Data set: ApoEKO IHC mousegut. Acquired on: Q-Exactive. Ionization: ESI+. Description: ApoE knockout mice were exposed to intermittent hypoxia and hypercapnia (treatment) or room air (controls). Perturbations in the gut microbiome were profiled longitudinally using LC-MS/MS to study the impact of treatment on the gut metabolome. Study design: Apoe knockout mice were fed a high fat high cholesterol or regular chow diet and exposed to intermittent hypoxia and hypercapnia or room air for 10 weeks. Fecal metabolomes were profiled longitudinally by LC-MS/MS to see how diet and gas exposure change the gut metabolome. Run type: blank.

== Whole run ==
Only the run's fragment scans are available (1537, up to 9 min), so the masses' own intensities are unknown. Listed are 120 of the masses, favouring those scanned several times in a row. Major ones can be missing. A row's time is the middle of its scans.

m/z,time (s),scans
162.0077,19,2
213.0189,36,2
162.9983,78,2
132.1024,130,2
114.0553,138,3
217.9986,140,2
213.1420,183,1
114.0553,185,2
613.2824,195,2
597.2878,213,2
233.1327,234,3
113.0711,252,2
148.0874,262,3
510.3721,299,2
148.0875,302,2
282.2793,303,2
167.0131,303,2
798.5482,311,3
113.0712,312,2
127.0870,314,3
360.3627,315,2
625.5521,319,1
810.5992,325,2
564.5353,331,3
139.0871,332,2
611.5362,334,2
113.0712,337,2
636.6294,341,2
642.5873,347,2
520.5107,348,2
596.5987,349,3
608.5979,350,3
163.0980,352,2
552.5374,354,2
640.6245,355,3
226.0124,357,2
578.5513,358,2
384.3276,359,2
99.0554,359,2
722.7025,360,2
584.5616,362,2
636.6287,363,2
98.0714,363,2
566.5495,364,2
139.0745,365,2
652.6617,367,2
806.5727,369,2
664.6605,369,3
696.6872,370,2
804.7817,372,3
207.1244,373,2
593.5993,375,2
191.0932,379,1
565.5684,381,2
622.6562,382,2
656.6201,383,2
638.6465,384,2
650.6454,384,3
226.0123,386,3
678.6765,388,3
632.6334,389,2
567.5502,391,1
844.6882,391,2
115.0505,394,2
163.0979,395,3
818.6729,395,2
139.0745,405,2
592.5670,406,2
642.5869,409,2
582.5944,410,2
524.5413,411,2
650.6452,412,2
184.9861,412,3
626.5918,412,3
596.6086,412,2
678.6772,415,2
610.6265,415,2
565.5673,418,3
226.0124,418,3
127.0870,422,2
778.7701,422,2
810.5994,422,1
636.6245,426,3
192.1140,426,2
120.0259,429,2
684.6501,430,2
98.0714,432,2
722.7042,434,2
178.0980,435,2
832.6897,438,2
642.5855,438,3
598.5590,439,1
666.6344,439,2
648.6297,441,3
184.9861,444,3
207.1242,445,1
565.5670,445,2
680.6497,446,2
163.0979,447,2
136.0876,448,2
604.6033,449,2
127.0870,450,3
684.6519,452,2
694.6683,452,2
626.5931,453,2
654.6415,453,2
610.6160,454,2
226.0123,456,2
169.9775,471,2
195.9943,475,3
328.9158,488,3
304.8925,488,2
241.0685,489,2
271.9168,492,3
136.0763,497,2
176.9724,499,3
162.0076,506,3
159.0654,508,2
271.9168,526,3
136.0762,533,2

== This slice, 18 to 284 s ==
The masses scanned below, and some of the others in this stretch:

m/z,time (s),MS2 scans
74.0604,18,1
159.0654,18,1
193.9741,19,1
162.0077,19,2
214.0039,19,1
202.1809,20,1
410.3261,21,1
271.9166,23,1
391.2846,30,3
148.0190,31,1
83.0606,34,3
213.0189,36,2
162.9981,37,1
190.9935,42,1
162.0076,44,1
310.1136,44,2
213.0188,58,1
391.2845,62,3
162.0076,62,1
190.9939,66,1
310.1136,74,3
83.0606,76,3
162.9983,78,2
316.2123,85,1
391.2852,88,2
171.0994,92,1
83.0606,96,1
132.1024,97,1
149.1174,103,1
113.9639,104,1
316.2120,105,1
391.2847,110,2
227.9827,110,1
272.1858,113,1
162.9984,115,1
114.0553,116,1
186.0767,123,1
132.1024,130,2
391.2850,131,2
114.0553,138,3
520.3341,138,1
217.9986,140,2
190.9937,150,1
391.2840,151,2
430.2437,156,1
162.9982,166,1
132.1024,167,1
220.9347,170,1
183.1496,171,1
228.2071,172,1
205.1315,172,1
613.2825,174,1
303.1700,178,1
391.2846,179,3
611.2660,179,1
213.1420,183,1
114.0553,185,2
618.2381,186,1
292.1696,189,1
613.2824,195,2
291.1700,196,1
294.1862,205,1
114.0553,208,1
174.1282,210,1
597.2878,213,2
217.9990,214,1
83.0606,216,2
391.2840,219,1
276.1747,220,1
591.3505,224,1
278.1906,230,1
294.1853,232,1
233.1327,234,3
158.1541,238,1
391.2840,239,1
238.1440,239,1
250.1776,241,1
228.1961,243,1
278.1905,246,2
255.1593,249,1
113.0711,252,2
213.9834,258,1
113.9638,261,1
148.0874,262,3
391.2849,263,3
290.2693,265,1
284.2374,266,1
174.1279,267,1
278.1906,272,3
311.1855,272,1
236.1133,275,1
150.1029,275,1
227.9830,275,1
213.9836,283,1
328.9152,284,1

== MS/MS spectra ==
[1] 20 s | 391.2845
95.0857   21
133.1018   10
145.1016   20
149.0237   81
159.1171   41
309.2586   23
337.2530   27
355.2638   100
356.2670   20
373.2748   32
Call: Composition C24H39O4+; not identified further. (p = 1.00) Likely class: Steroids and steroid derivatives.

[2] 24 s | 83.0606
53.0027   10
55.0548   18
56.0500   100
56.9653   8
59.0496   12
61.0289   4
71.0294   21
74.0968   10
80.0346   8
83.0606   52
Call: Ion C4H7N2+, likely [M+H]+ of C4H6N2; structure open. (p = 0.96).
Chance of each structure for C4H6N2 [M+H]+: 31% Fomepizole, Cc1cn[nH]c1; 6% 4-methylimidazole, Cc1cnc[nH]1; 63% other

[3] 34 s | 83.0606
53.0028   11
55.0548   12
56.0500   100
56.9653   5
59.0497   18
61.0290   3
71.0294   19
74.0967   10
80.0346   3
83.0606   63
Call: Ion C4H7N2+, likely [M+H]+ of C4H6N2; structure open. (p = 0.96).
Chance of each structure for C4H6N2 [M+H]+: 31% Fomepizole, Cc1cn[nH]c1; 6% 4-methylimidazole, Cc1cnc[nH]1; 63% other

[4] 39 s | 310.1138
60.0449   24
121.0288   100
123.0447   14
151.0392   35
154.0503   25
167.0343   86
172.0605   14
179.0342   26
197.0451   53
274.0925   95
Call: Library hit: N-acetylneuraminate; C11H19NO9; [M+H]+; CC(O)=NC1C(O)CC(O)(C(=O)O)OC1C(O)C(O)CO. The spectrum does not separate it from Aceneuramic acid (CC(=O)NC(C(O)CC(=O)C(=O)O)C(O)C(O)C(O)CO). Belongs to Organic oxygen compounds > Organooxygen compounds.

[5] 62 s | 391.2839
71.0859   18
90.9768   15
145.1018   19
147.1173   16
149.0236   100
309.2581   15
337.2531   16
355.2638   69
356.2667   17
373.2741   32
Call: Composition C24H39O4+; not identified further. (p = 1.00) Likely class: Steroids and steroid derivatives.

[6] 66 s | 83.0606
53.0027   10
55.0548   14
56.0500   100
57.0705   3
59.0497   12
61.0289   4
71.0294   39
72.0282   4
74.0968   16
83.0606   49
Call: Ion C4H7N2+, likely [M+H]+ of C4H6N2; structure open. (p = 0.96).
Chance of each structure for C4H6N2 [M+H]+: 31% Fomepizole, Cc1cn[nH]c1; 6% 4-methylimidazole, Cc1cnc[nH]1; 63% other

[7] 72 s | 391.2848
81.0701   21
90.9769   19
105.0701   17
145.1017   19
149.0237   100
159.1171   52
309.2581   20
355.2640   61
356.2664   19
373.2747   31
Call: Composition C24H39O4+; not identified further. (p = 1.00) Likely class: Steroids and steroid derivatives.

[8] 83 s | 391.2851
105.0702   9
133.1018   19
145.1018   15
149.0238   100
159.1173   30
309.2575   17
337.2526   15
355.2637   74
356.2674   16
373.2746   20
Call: Composition C24H39O4+; not identified further. (p = 1.00) Likely class: Steroids and steroid derivatives.

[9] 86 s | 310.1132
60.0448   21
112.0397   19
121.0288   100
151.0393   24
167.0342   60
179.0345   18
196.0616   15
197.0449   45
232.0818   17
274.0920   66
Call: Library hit: N-acetylneuraminate; C11H19NO9; [M+H]+; CC(O)=NC1C(O)CC(O)(C(=O)O)OC1C(O)C(O)CO. (Organic oxygen compounds / Organooxygen compounds)

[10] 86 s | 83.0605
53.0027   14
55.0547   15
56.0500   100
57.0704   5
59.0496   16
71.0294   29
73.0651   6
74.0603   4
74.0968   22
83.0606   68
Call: Ion C4H7N2+, likely [M+H]+ of C4H6N2; structure open. (p = 0.95).
Chance of each structure for C4H6N2 [M+H]+: 31% Fomepizole, Cc1cn[nH]c1; 6% 4-methylimidazole, Cc1cnc[nH]1; 63% other

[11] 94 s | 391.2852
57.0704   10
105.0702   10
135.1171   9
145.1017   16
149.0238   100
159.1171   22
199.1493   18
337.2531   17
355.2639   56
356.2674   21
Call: Composition C24H39O4+; not identified further. (p = 0.99) Likely class: Steroids and steroid derivatives.

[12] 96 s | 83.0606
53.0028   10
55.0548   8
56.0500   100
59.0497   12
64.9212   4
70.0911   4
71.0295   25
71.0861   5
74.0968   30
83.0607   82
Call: Ion C4H7N2+, likely [M+H]+ of C4H6N2; structure open. (p = 0.95).
Chance of each structure for C4H6N2 [M+H]+: 31% Fomepizole, Cc1cn[nH]c1; 6% 4-methylimidazole, Cc1cnc[nH]1; 63% other

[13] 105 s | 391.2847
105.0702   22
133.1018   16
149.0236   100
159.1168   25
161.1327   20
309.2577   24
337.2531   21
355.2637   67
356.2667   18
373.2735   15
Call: Composition C24H39O4+; not identified further. (p = 1.00) Likely class: Steroids and steroid derivatives.

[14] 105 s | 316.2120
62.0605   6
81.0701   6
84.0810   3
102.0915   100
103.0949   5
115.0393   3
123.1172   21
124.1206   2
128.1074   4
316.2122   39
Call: Ion C16H30NO5+, likely [M+H]+ of C16H29NO5; structure open. (p = 0.92). Likely class: Fatty Acyls.
Chance of each structure for C16H29NO5 [M+H]+: 11% COC(=O)CCC(=O)OCCN1C(C)(C)CC(O)CC1(C)C; 3% CC1(C)CC(OC(=O)CCCC(=O)O)CC(C)(C)N1CCO (in silico); 3% COC(=O)CCC(=O)OC1CC(C)(C)N(CCO)C(C)(C)C1 (in silico); 83% other

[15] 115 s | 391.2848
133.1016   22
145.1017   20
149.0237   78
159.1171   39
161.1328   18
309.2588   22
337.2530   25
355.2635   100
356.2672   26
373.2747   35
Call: Composition C24H39O4+; not identified further. (p = 1.00)

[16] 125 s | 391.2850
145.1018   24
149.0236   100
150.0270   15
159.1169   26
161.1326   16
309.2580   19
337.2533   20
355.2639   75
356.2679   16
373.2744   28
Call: Composition C24H39O4+; not identified further. (p = 1.00)

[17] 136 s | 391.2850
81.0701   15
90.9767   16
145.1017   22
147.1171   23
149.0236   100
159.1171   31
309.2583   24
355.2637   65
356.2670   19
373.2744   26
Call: Composition C24H39O4+; not identified further. (p = 1.00) Likely class: Steroids and steroid derivatives.

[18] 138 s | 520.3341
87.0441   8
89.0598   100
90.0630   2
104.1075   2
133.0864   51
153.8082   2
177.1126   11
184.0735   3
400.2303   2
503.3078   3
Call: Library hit: undecaethylene glycol; C22H46O12; [M+NH4]+; OCCOCCOCCOCCOCCOCCOCCOCCOCCOCCOCCO.

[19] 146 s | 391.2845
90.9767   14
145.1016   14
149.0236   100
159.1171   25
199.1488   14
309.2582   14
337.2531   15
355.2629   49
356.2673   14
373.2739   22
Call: Composition C24H39O4+; not identified further. (p = 1.00)

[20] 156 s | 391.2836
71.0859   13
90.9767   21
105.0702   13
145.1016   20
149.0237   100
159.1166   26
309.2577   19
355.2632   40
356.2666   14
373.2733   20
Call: Tentative composition C24H39O4+. (p = 0.80) Likely class: Steroids and steroid derivatives.

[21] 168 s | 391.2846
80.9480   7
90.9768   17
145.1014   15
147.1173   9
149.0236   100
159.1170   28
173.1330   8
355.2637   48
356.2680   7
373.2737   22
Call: Composition C24H39O4+; not identified further. (p = 1.00)

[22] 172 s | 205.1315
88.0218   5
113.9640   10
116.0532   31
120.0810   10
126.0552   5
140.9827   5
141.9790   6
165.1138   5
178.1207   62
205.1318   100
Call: Ion C10H18N2NaO+, likely [M+Na]+ of C10H18N2O; structure open. Another ion of the same compound would help confirm this. (p = 0.91)

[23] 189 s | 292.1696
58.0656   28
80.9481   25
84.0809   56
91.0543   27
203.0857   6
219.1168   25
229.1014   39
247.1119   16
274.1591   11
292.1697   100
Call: Ion C20H22NO+, likely [M+H]+ of C20H21NO; structure open. (p = 0.88). Likely class: Dibenzocycloheptenes.
Chance of each structure for C20H21NO [M+H]+: 24% CN(C)CCC=C1c2ccccc2C2OC2c2ccccc21; 14% CN(C)CCC=C1c2ccccc2CC(=O)c2ccccc21 (in silico); 62% other

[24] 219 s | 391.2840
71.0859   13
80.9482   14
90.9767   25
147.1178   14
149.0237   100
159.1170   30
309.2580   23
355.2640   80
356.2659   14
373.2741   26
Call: Composition C24H39O4+; not identified further. (p = 0.98) Likely class: Steroids and steroid derivatives.

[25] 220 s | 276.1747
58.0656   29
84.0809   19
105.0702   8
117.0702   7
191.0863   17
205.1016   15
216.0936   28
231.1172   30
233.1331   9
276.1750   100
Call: Ion C20H22N+, likely [M+H]+ of C20H21N; structure open. (p = 0.98). Likely class: Dibenzocycloheptenes.
Chance of each structure for C20H21N [M+H]+: 46% cyclobenzaprine, CN(C)CCC=C1c2ccccc2C=Cc2ccccc21; 6% CN(C)CCC=C1C=c2ccccc2=Cc2ccccc21; 48% other

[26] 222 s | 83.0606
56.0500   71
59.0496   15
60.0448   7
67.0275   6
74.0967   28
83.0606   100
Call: Ion C4H7N2+, likely [M+H]+ of C4H6N2; structure open. (p = 0.99). Likely class: Azoles.
Chance of each structure for C4H6N2 [M+H]+: 42% Fomepizole, Cc1cn[nH]c1; 8% 1-Methylimidazole, Cn1ccnc1; 7% 4-methylimidazole, Cc1cnc[nH]1; 43% other

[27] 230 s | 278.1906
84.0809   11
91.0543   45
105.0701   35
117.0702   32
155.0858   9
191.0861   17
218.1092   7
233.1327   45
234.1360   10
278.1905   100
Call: [M+H]+ of Amitriptyline (C20H23N); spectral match. c1ccc2c(c1)CCc1ccccc1C2=CCCN(C)C. Class: Dibenzocycloheptenes.

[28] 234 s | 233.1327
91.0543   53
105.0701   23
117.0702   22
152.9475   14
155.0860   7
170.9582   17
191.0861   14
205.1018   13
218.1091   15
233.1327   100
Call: Composition C18H17+; not identified further. May be an in-source fragment. (p = 0.99)

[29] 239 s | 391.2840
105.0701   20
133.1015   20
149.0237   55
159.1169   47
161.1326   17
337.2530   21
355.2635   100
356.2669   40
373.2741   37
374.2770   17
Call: Composition C24H39O4+; not identified further. (p = 1.00) Likely class: Steroids and steroid derivatives.

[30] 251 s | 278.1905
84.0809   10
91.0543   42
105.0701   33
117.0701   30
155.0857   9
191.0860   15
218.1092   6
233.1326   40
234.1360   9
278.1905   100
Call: Neutral formula C20H23N ([M+H]+); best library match Amitriptyline, SMILES CN(C)CCC=C1c2ccccc2CCc2ccccc21. Compound class: Dibenzocycloheptenes.

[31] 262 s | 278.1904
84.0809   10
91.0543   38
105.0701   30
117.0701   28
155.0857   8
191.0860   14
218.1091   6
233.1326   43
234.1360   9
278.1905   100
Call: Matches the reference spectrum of Amitriptyline. Formula C20H23N, ion [M+H]+, structure CN(C)CCC=C1c2ccccc2CCc2ccccc21.

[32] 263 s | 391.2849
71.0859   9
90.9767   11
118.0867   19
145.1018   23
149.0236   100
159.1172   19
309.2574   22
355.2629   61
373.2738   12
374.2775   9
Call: Composition C24H39O4+; not identified further. (p = 1.00) Likely class: Steroids and steroid derivatives.

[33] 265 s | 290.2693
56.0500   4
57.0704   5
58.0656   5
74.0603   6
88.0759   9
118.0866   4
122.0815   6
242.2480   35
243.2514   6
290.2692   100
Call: Composition C16H36NO3+; not identified further. (p = 0.99) Likely class: Organonitrogen compounds.

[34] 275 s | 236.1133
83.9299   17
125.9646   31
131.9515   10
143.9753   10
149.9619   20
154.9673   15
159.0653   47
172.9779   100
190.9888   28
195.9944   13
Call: Composition C9H18NO6+; not identified further. Some main peaks are unassigned, so the spectrum may be mixed.

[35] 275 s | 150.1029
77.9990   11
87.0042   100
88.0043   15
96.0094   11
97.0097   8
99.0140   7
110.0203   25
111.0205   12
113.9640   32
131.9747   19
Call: Tentative composition C8H12N3+. The call may need more than this one scan. Some main peaks are unassigned, so the spectrum may be mixed.

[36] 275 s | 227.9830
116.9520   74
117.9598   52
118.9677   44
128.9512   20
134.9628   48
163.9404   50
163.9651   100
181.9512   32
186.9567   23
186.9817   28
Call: Reads as inorganic or metal-containing ion. (p = 0.80)

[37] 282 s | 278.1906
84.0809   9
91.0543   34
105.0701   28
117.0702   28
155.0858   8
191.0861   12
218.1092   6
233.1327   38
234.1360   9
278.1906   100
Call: [M+H]+ of Amitriptyline (C20H23N); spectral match. c12ccccc1CCc1ccccc1C2=CCCN(C)C. Class: Dibenzocycloheptenes.

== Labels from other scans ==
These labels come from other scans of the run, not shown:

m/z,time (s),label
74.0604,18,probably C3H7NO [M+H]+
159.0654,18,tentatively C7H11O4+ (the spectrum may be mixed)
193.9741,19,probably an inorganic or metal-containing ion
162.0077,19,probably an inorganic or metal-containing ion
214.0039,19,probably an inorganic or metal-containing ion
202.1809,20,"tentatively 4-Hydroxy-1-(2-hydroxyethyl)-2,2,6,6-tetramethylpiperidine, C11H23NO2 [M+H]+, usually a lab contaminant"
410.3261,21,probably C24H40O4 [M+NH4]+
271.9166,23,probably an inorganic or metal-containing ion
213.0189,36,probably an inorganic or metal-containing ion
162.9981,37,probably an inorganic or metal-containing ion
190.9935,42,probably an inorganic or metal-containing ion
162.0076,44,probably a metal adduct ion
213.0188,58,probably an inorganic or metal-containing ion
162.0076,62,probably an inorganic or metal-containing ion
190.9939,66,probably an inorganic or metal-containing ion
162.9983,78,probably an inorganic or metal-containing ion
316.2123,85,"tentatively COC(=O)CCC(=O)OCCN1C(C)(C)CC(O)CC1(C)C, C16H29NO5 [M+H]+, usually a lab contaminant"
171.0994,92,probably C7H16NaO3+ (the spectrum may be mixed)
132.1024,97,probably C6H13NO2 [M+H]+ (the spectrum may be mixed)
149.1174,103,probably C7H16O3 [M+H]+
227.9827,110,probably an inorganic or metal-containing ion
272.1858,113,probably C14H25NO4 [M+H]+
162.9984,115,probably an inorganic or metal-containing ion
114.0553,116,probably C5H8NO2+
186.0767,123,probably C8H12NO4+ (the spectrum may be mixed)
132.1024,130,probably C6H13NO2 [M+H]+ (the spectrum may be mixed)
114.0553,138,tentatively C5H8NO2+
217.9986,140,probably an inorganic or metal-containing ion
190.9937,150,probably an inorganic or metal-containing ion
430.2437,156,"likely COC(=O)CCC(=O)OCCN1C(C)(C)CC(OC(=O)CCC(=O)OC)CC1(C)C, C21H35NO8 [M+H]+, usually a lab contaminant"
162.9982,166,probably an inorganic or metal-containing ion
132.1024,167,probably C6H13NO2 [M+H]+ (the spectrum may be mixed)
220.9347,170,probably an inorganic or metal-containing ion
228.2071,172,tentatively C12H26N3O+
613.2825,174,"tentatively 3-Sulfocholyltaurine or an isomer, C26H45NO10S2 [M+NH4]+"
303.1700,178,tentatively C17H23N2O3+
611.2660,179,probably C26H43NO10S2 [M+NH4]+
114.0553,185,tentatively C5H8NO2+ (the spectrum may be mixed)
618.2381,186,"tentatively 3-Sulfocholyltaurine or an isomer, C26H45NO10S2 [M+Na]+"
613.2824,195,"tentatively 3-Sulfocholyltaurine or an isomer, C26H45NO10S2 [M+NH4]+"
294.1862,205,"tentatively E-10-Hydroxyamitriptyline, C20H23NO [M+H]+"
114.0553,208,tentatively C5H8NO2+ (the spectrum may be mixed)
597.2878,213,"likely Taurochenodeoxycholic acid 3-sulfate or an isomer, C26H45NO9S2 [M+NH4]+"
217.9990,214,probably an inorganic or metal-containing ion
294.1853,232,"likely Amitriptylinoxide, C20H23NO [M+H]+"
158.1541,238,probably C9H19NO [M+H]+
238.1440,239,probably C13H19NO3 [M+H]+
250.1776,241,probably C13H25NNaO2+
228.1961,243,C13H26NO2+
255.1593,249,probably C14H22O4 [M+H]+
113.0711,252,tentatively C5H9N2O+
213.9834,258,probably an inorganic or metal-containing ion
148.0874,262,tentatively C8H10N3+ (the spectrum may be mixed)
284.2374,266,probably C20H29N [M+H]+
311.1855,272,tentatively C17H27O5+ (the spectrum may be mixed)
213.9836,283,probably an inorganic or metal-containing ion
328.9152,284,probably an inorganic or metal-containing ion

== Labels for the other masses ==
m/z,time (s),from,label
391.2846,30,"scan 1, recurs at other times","C24H39O4+ (perhaps background, or a peak's tail)"
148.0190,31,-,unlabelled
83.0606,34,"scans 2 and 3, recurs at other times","probably C4H6N2 [M+H]+ (perhaps background, or a peak's tail)"
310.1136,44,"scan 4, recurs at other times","putatively N-acetylneuraminate or an isomer, C11H19NO9 [M+H]+ (perhaps background, or a peak's tail)"
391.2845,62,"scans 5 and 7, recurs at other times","C24H39O4+ (perhaps background, or a peak's tail)"
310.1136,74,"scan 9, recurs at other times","putatively N-acetylneuraminate, C11H19NO9 [M+H]+ (perhaps background, or a peak's tail)"
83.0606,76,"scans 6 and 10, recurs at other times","probably C4H6N2 [M+H]+ (perhaps background, or a peak's tail)"
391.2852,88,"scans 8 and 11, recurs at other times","C24H39O4+ (perhaps background, or a peak's tail)"
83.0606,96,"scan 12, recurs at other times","probably C4H6N2 [M+H]+ (perhaps background, or a peak's tail)"
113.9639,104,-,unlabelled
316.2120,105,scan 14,probably C16H29NO5 [M+H]+
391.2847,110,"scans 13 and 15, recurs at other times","C24H39O4+ (perhaps background, or a peak's tail)"
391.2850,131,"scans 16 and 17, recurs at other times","C24H39O4+ (perhaps background, or a peak's tail)"
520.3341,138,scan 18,"putatively undecaethylene glycol, C22H46O12 [M+NH4]+, usually a lab contaminant"
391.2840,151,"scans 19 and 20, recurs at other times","C24H39O4+ (perhaps background, or a peak's tail)"
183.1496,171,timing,probably [M+H]+ of the molecule that gives 205.1315 (C10H18N2O)
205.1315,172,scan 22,probably C10H18N2O [M+Na]+
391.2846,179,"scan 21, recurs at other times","C24H39O4+ (perhaps background, or a peak's tail)"
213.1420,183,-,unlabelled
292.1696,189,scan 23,probably C20H21NO [M+H]+
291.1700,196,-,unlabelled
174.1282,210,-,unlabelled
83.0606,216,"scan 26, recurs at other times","probably C4H6N2 [M+H]+ (perhaps background, or a peak's tail)"
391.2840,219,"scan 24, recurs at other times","C24H39O4+ (perhaps background, or a peak's tail)"
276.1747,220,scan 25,probably C20H21N [M+H]+
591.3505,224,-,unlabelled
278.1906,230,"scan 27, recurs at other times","putatively Amitriptyline, C20H23N [M+H]+ (perhaps background, or a peak's tail)"
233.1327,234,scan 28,C18H17+
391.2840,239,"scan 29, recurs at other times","C24H39O4+ (perhaps background, or a peak's tail)"
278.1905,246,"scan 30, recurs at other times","putatively Amitriptyline, C20H23N [M+H]+ (perhaps background, or a peak's tail)"
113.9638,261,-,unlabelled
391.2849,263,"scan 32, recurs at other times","C24H39O4+ (perhaps background, or a peak's tail)"
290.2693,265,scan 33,C16H36NO3+
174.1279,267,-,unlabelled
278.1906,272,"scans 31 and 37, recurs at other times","putatively Amitriptyline, C20H23N [M+H]+ (perhaps background, or a peak's tail)"
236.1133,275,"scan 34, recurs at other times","probably C9H18NO6+ (the spectrum may be mixed) (perhaps background, or a peak's tail)"
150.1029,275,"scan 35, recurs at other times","tentatively C8H12N3+ (the spectrum may be mixed) (perhaps background, or a peak's tail)"
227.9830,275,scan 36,probably an inorganic or metal-containing ion

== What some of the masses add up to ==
- At 172 s, 2 masses probably come from one molecule, C10H18N2O: 205.1315 [M+Na]+ and 183.1496 [M+H]+.